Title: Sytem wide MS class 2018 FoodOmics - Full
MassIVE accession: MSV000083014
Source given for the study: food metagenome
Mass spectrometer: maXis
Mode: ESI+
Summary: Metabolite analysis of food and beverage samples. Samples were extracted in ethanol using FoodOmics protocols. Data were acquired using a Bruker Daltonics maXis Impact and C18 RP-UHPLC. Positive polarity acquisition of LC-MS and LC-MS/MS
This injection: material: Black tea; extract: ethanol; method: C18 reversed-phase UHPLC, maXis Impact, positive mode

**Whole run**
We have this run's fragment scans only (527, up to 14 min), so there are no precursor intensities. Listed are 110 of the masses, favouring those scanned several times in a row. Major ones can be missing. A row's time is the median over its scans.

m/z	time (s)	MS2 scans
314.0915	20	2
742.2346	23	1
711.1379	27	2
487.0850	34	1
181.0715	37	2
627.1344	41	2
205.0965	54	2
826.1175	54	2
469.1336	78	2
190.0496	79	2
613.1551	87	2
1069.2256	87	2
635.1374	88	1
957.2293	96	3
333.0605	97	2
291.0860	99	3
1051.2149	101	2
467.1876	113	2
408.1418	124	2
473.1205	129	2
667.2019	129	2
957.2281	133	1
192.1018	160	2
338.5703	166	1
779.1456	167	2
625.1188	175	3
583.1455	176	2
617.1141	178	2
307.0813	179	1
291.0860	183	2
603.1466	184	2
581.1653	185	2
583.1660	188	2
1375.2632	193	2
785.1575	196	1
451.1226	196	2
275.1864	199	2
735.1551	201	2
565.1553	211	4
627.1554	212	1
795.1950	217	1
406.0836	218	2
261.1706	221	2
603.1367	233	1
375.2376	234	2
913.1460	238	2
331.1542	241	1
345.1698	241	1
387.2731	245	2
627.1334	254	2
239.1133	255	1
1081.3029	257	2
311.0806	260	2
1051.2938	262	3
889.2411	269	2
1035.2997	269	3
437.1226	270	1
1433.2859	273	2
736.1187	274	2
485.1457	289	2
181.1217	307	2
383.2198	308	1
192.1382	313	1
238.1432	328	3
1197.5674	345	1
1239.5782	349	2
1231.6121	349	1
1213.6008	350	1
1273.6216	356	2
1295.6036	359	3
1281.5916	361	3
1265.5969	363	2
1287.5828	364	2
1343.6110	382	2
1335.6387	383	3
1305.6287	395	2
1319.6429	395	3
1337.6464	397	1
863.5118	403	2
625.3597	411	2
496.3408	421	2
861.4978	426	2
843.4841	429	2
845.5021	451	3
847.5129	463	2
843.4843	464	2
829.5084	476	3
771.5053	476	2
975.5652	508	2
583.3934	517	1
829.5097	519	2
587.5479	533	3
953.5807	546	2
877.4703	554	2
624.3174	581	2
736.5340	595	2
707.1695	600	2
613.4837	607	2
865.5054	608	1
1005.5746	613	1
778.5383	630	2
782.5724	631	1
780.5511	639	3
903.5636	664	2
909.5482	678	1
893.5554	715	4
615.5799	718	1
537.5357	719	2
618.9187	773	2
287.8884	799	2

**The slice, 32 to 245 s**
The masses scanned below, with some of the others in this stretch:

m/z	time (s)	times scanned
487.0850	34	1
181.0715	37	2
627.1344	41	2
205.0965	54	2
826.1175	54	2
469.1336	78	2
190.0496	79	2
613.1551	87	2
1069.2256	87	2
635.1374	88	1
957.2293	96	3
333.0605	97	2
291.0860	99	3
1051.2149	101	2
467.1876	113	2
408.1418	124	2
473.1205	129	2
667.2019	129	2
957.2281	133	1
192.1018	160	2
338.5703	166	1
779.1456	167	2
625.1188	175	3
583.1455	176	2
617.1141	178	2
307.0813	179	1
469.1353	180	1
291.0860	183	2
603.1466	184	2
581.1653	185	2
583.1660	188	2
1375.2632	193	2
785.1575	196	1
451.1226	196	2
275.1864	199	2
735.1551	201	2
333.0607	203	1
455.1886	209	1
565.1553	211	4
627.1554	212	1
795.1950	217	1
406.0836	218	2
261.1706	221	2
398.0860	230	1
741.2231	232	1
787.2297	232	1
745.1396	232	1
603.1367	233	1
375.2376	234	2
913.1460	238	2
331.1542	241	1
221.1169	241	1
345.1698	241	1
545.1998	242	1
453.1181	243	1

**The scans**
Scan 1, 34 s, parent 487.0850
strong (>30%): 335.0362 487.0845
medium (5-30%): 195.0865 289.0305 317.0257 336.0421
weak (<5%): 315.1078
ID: Best ion formula, uncertain: C21H20NaO12+.
Peaks: m/z 289.0305 C12H10NaO7+; m/z 317.0257 C13H10NaO8+; m/z 335.0362 C13H12NaO9+; m/z 487.0845 C21H20NaO12+ (precursor)

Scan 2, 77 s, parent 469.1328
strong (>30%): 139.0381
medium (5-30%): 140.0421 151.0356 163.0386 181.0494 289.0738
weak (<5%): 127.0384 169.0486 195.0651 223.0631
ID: Ion C21H25O12+, likely [M+H]+ of C21H24O12; structure open. Class: Flavonoids.
Peaks: m/z 127.0384 C6H7O3+; m/z 139.0381 C7H7O3+; m/z 163.0386 C9H7O3+; m/z 181.0494 C9H9O4+

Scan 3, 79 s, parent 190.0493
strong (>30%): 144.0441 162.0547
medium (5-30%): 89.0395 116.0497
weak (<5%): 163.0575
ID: Likely Kynurenic acid, O=C(O)c1cc(=O)c2ccccc2[nH]1 (C10H7NO3, [M+H]+). Class: Quinolines and derivatives.
Peaks: m/z 116.0497 C8H6N+ (C2H2O3 lost); m/z 144.0441 C9H6NO+ (CH2O2 lost); m/z 162.0547 C9H8NO2+ (CO lost)
Chance of each structure for C10H7NO3 [M+H]+: Kynurenic acid, O=C(O)c1cc(=O)c2ccccc2[nH]1 (0.79); 8-hydroxy-2-quinolinecarboxylic acid, O=C(O)c1ccc2cccc(O)c2n1 (0.05); other (0.16)

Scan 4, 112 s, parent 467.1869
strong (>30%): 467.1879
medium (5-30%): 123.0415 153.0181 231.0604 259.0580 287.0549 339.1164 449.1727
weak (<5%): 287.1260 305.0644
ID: Ion C21H32NaO10+, likely [M+Na]+ of C21H32O10; structure open. This scan alone may not settle the call.
Peaks: m/z 123.0415 C5H8NaO2+; m/z 153.0181 C7H5O4+; m/z 259.0580 C12H12NaO5+; m/z 287.1260 C15H20NaO4+; m/z 467.1879 C21H32NaO10+ (precursor)

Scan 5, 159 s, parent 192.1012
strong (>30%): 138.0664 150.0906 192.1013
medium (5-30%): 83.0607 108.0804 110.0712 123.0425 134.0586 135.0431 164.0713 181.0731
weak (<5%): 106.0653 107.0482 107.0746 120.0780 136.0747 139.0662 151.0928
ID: The ion is C11H14NO2+. This scan alone may not settle the call.
Peaks: m/z 106.0653 C7H8N+ (C4H6O2 lost); m/z 108.0804 C7H10N+ (C4H4O2 lost); m/z 135.0431 C8H7O2+ (C3H7N lost); m/z 138.0664 C8H10O2+•; m/z 150.0906 C9H12NO+ (C2H2O lost); m/z 192.1013 C11H14NO2+ (precursor)

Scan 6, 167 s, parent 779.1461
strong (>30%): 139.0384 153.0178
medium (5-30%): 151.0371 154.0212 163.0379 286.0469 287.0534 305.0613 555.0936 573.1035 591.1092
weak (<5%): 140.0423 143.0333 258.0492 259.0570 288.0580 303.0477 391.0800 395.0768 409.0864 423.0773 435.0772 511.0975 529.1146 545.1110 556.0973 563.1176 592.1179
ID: Ion C37H31O19+, likely [M+H]+ of C37H30O19; structure open.
Peaks: m/z 139.0384 C7H7O3+; m/z 153.0178 C7H5O4+; m/z 163.0379 C9H7O3+; m/z 286.0469 C15H10O6+•; m/z 287.0534 C15H11O6+; m/z 573.1035 C30H21O12+; m/z 591.1092 C30H23O13+
Chance of each structure for C37H30O19 [M+H]+: O=C(OC1Cc2c(O)cc(O)cc2OC1C1=CC(=O)C2(O)Oc3c(O)c(O)cc(C4Oc5cc(O)cc(O)c5CC4O)c3C1C2(O)O)c1cc(O)c(O)c(O)c1 (0.06); O=C(OC1Cc2c(O)cc(O)cc2OC1c1cc(O)c(O)c2c1C1C(C3Oc4cc(O)cc(O)c4CC3O)=CC(=O)C(O)(O2)C1(O)O)c1cc(O)c(O)c(O)c1 (0.05); other (0.89)

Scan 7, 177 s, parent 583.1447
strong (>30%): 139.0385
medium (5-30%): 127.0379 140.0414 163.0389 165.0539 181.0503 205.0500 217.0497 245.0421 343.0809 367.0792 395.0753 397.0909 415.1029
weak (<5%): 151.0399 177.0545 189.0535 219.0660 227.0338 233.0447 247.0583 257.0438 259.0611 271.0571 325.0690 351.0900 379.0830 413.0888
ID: Ion C29H27O13+, likely [M+H]+ of C29H26O13; structure open.
Peaks: m/z 127.0379 C6H7O3+; m/z 139.0385 C7H7O3+; m/z 163.0389 C9H7O3+; m/z 165.0539 C9H9O3+; m/z 205.0500 C11H9O4+; m/z 217.0497 C12H9O4+; m/z 227.0338 C13H7O4+; m/z 257.0438 C14H9O5+; m/z 343.0809 C18H15O7+; m/z 351.0900 C13H19O11+; m/z 367.0792 C20H15O7+; m/z 395.0753 C21H15O8+; m/z 397.0909 C21H17O8+; m/z 415.1029 C21H19O9+

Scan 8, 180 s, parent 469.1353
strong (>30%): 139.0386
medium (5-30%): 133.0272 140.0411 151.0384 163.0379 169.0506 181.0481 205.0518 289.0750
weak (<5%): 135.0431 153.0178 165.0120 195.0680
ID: Ion C21H25O12+, likely [M+H]+ of C21H24O12; structure open.
Peaks: m/z 133.0272 C8H5O2+; m/z 135.0431 C8H7O2+; m/z 139.0386 C7H7O3+; m/z 151.0384 C8H7O3+; m/z 163.0379 C9H7O3+; m/z 181.0481 C9H9O4+; m/z 289.0750 C8H17O11+

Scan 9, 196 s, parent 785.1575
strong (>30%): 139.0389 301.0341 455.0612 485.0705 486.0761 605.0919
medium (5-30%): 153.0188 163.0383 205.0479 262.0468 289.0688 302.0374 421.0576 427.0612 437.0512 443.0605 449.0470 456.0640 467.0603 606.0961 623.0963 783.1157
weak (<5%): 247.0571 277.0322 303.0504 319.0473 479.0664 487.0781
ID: Ion C36H33O20+, likely [M+H]+ of C36H32O20; structure open.
Peaks: m/z 139.0389 C7H7O3+; m/z 163.0383 C9H7O3+; m/z 205.0479 C11H9O4+; m/z 277.0322 C13H9O7+; m/z 289.0688 C15H13O6+; m/z 301.0341 C15H9O7+; m/z 303.0504 C15H11O7+; m/z 437.0512 C22H13O10+; m/z 443.0605 C21H15O11+; m/z 449.0470 C23H13O10+; m/z 455.0612 C22H15O11+; m/z 467.0603 C23H15O11+; m/z 485.0705 C23H17O12+; m/z 605.0919 C30H21O14+; m/z 606.0961 C30H22O14+•
Chance of each structure for C36H32O20 [M+H]+: Desgalloyl theaflavonin, O=c1c(OC2OC(CO)C(O)C(O)C2O)c(-c2cc(O)c(O)c(O)c2-c2c(C3Oc4cc(O)cc(O)c4CC3O)cc(O)c(O)c2O)oc2cc(O)cc(O)c12 (0.34); other (0.66)

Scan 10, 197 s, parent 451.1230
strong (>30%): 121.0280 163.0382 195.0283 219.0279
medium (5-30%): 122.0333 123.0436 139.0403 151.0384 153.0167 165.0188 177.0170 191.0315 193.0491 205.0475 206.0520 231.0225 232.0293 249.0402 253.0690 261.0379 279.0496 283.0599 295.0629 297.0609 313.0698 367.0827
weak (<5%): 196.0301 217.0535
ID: Tentatively 6C-glucosyl-2-hydroxynaringenin, O=C(CC(=O)c1c(O)cc(O)c(C2OC(CO)C(O)C(O)C2O)c1O)c1ccc(O)cc1 (C21H22O11, [M+H]+).
Peaks: m/z 121.0280 C7H5O2+; m/z 123.0436 C7H7O2+; m/z 151.0384 C8H7O3+; m/z 163.0382 C9H7O3+; m/z 177.0170 C9H5O4+; m/z 193.0491 C10H9O4+; m/z 195.0283 C9H7O5+; m/z 219.0279 C11H7O5+; m/z 253.0690 C12H13O6+; m/z 261.0379 C13H9O6+; m/z 279.0496 C13H11O7+; m/z 283.0599 C16H11O5+; m/z 297.0609 C13H13O8+; m/z 313.0698 C17H13O6+
Chance of each structure for C21H22O11 [M+H]+: 6C-glucosyl-2-hydroxynaringenin, O=C(CC(=O)c1c(O)cc(O)c(C2OC(CO)C(O)C(O)C2O)c1O)c1ccc(O)cc1 (0.56); O=C1CC(O)(c2ccc(O)cc2)Oc2c1c(O)cc(O)c2C1OC(CO)C(O)C(O)C1O (0.05); other (0.39)

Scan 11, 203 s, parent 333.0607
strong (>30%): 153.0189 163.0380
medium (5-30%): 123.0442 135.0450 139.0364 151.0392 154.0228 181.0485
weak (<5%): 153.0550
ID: The ion is C16H13O8+.

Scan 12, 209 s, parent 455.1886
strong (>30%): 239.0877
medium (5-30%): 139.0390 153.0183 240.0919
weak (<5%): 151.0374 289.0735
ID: Best ion formula, uncertain: C20H32NaO10+.
Peaks: m/z 139.0390 C7H7O3+; m/z 153.0183 C7H5O4+; m/z 239.0877 C10H16NaO5+

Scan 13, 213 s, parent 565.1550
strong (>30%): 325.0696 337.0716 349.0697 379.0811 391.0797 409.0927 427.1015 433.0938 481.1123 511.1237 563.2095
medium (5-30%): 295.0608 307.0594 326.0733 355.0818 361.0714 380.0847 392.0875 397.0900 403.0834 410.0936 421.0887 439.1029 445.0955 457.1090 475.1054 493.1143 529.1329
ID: The ion is C26H29O14+.

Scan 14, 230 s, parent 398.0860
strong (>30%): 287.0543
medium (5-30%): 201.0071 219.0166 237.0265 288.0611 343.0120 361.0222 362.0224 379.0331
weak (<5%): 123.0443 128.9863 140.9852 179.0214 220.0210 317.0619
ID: No confident match or formula.

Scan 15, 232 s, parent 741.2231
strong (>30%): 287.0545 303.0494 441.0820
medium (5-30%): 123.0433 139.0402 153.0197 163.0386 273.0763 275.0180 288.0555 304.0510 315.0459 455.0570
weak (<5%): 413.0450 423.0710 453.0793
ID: Likely Kaempferol-3-Glucoside-2''-Rhamnoside-7-Rhamnoside, CC1OC(Oc2cc(O)c3c(=O)c(OC4OC(CO)C(O)C(O)C4OC4OC(C)C(O)C(O)C4O)c(-c4ccc(O)cc4)oc3c2)C(O)C(O)C1O or a close isomer (C33H40O19, [M+H]+). Class: Flavonoids.
Peaks: m/z 123.0433 C7H7O2+; m/z 163.0386 C9H7O3+; m/z 273.0763 C15H13O5+; m/z 275.0180 C13H7O7+; m/z 287.0545 C15H11O6+; m/z 303.0494 C15H11O7+; m/z 441.0820 C22H17O10+

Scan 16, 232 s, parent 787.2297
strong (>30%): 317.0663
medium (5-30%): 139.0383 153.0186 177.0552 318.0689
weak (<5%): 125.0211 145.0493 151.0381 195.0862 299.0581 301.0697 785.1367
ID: [M+H]+ of C34H42O21; a weak lead is COc1cc(-c2oc3cc(OC4OC(COC5OC(C)C(O)C(O)C5O)C(O)C(O)C4O)cc(O)c3c(=O)c2OC2OC(CO)C(O)C(O)C2O)ccc1O or something close to it.
Peaks: m/z 139.0383 C7H7O3+; m/z 145.0493 C6H9O4+; m/z 153.0186 C7H5O4+; m/z 177.0552 C10H9O3+; m/z 317.0663 C16H13O7+

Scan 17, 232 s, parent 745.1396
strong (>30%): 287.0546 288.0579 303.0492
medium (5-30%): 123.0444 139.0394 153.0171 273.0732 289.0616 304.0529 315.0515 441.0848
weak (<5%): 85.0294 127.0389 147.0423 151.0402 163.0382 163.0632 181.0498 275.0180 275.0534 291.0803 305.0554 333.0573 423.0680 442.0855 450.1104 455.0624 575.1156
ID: Ion C37H29O17+, likely [M+H]+ of C37H28O17; structure open.
Peaks: m/z 123.0444 C7H7O2+; m/z 139.0394 C7H7O3+; m/z 153.0171 C7H5O4+; m/z 163.0382 C9H7O3+; m/z 287.0546 C15H11O6+; m/z 303.0492 C15H11O7+

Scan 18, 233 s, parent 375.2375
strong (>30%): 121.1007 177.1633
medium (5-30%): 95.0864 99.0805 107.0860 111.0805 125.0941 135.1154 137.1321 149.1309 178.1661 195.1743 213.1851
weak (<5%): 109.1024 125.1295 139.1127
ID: [M+H]+ of C19H34O7; a weak lead is Tsangane L 3-glucoside, CC1=C(CCC(C)O)C(C)(C)CC(OC2OC(CO)C(O)C(O)C2O)C1 or something close to it. Class: Prenol lipids.
Peaks: m/z 99.0805 C6H11O+; m/z 107.0860 C8H11+; m/z 111.0805 C7H11O+; m/z 121.1007 C9H13+; m/z 137.1321 C10H17+; m/z 177.1633 C13H21+; m/z 195.1743 C13H23O+; m/z 213.1851 C13H25O2+
Chance of each structure for C19H34O7 [M+H]+: Tsangane L 3-glucoside, CC1=C(CCC(C)O)C(C)(C)CC(OC2OC(CO)C(O)C(O)C2O)C1 (0.34); CC1=C(CCC(C)OC2OC(CO)C(O)C(O)C2O)C(C)(C)CC(O)C1 (0.12); other (0.54)

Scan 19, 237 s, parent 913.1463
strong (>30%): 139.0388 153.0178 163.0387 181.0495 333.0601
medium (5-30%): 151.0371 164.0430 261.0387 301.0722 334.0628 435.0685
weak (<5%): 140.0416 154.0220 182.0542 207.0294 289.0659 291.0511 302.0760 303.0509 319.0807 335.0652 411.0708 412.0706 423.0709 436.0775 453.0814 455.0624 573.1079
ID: Best ion formula, uncertain: C44H33O22+.
Peaks: m/z 139.0388 C7H7O3+; m/z 153.0178 C7H5O4+; m/z 163.0387 C9H7O3+; m/z 181.0495 C9H9O4+; m/z 261.0387 C13H9O6+; m/z 319.0807 C16H15O7+; m/z 333.0601 C16H13O8+; m/z 435.0685 C23H15O9+
Chance of each structure for C44H32O22 [M+H]+: O=C1C(O)=CC2(C3Oc4cc(O)cc(O)c4CC3OC(=O)c3cc(O)c(O)c(O)c3)C(=C1O)C(=O)C1(O)C(=O)C=C(C3Oc4cc(O)cc(O)c4CC3OC(=O)c3cc(O)c(O)c(O)c3)C12 (0.21); O=C1OC2Cc3c(O)cc(O)c(c3OC2c2cc(O)c(O)c(O)c2)C2c3c(O)cc(O)cc3OC(c3cc(O)c(O)c(O)c3Oc3cc1cc(O)c3O)C2OC(=O)c1cc(O)c(O)c(O)c1 (0.09); O=C(OC1Cc2c(O)cc3c(c2OC1c1cc(O)c(O)c(O)c1)C1c2c(O)cc(O)cc2OC(c2cc(O)c(O)c(O)c2)(O3)C1OC(=O)c1cc(O)c(O)c(O)c1)c1cc(O)c(O)c(O)c1 (0.08); O=C(OC1Cc2c(O)cc(O)cc2OC1C1=CC(=O)C2(O)C(=O)c3c(C4Oc5cc(O)cc(O)c5CC4OC(=O)c4cc(O)c(O)c(O)c4)cc(O)c(O)c3OC12)c1cc(O)c(O)c(O)c1 (0.06); other (0.56)

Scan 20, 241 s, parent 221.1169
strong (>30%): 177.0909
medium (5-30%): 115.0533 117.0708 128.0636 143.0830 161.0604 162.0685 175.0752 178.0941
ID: Best ion formula, uncertain: C13H17O3+. The call may need more than this one scan.
Peaks: m/z 115.0533 C9H7+; m/z 175.0752 C11H11O2+ (C2H6O lost); m/z 177.0909 C11H13O2+ (C2H4O lost)
Chance of each structure: COc1cc(CCC=O)cc2c1OC(C)C2 as [M+H]+ (0.12); 2-methoxy-6-(oxiran-2-ylmethyl)-4-prop-2-enylphenol, C=CCc1cc(CC2CO2)c(O)c(OC)c1 as [M+H]+ (0.04); 3-(2-hydroxy-3-methoxy-5-prop-2-enylphenyl)propane-1,2-diol, C=CCc1cc(CC(O)CO)c(O)c(OC)c1 as [M+H-H2O]+ (0.03); other (0.81)

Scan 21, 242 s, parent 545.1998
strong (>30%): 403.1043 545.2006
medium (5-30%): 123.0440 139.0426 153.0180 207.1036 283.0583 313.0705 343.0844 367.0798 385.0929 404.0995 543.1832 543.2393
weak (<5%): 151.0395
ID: Best ion formula, uncertain: C26H34NaO11+. This scan alone may not settle the call.

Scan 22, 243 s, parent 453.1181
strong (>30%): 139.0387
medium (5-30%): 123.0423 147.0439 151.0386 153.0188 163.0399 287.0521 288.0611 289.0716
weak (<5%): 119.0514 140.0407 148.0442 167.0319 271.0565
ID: [M+H]+ of C24H20O9; a weak lead is Epigallocatechin 3-O-p-coumarate, O=C(C=Cc1ccc(O)cc1)OC1Cc2c(O)cc(O)cc2OC1c1cc(O)c(O)c(O)c1 or something close to it.
Peaks: m/z 139.0387 C7H7O3+; m/z 147.0439 C9H7O2+; m/z 151.0386 C8H7O3+; m/z 153.0188 C7H5O4+
Chance of each structure for C24H20O9 [M+H]+: Epigallocatechin 3-O-p-coumarate, O=C(C=Cc1ccc(O)cc1)OC1Cc2c(O)cc(O)cc2OC1c1cc(O)c(O)c(O)c1 (0.38); other (0.62)

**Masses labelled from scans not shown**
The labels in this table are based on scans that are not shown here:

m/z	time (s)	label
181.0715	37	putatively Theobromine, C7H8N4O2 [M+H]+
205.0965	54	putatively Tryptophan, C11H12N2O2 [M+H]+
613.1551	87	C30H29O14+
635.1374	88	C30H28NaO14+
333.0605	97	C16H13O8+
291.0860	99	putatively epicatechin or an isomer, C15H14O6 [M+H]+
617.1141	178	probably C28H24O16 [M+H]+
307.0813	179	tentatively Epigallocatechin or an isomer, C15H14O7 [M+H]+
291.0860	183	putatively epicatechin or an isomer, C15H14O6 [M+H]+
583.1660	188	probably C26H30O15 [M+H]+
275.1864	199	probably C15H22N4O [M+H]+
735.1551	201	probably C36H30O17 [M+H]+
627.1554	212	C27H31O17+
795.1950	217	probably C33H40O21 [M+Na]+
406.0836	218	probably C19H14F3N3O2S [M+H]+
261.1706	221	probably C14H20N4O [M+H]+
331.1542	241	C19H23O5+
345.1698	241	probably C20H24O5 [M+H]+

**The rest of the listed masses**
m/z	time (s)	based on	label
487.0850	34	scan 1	tentatively C21H20NaO12+
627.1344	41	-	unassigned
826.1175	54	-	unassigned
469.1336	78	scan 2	probably C21H24O12 [M+H]+
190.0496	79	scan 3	likely Kynurenic acid, C10H7NO3 [M+H]+
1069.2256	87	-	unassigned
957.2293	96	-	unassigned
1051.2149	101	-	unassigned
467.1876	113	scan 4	probably C21H32O10 [M+Na]+
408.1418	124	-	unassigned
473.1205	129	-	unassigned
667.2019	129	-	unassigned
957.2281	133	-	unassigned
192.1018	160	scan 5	probably C11H14NO2+
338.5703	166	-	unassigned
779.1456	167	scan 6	probably C37H30O19 [M+H]+
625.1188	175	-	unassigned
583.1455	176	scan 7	probably C29H26O13 [M+H]+
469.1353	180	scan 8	probably C21H24O12 [M+H]+
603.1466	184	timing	probably [2M+Na]+ of the molecule that gives 291.0860 (putatively epicatechin or an isomer)
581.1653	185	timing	probably [2M+H]+ of the molecule that gives 291.0860 (putatively epicatechin or an isomer)
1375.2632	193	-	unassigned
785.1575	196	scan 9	probably C36H32O20 [M+H]+
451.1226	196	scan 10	tentatively 6C-glucosyl-2-hydroxynaringenin, C21H22O11 [M+H]+
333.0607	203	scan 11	probably C16H13O8+
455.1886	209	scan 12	tentatively C20H32NaO10+
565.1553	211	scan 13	probably C26H29O14+
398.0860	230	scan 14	unassigned
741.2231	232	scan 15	likely Kaempferol-3-Glucoside-2''-Rhamnoside-7-Rhamnoside or an isomer, C33H40O19 [M+H]+
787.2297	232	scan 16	tentatively COc1cc(-c2oc3cc(OC4OC(COC5OC(C)C(O)C(O)C5O)C(O)C(O)C4O)cc(O)c3c(=O)c2OC2OC(CO)C(O)C(O)C2O)ccc1O or an isomer, C34H42O21 [M+H]+
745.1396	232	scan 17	probably C37H28O17 [M+H]+
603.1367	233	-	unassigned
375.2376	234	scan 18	tentatively Tsangane L 3-glucoside or an isomer, C19H34O7 [M+H]+
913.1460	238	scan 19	tentatively C44H33O22+
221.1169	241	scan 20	tentatively C13H17O3+
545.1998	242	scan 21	tentatively C26H34NaO11+
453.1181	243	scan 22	tentatively Epigallocatechin 3-O-p-coumarate or an isomer, C24H20O9 [M+H]+

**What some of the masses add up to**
- At 183 s, 3 masses probably come from one molecule, putatively epicatechin or an isomer (C15H14O6): 291.0860 [M+H]+, 581.1653 [2M+H]+ and 603.1466 [2M+Na]+.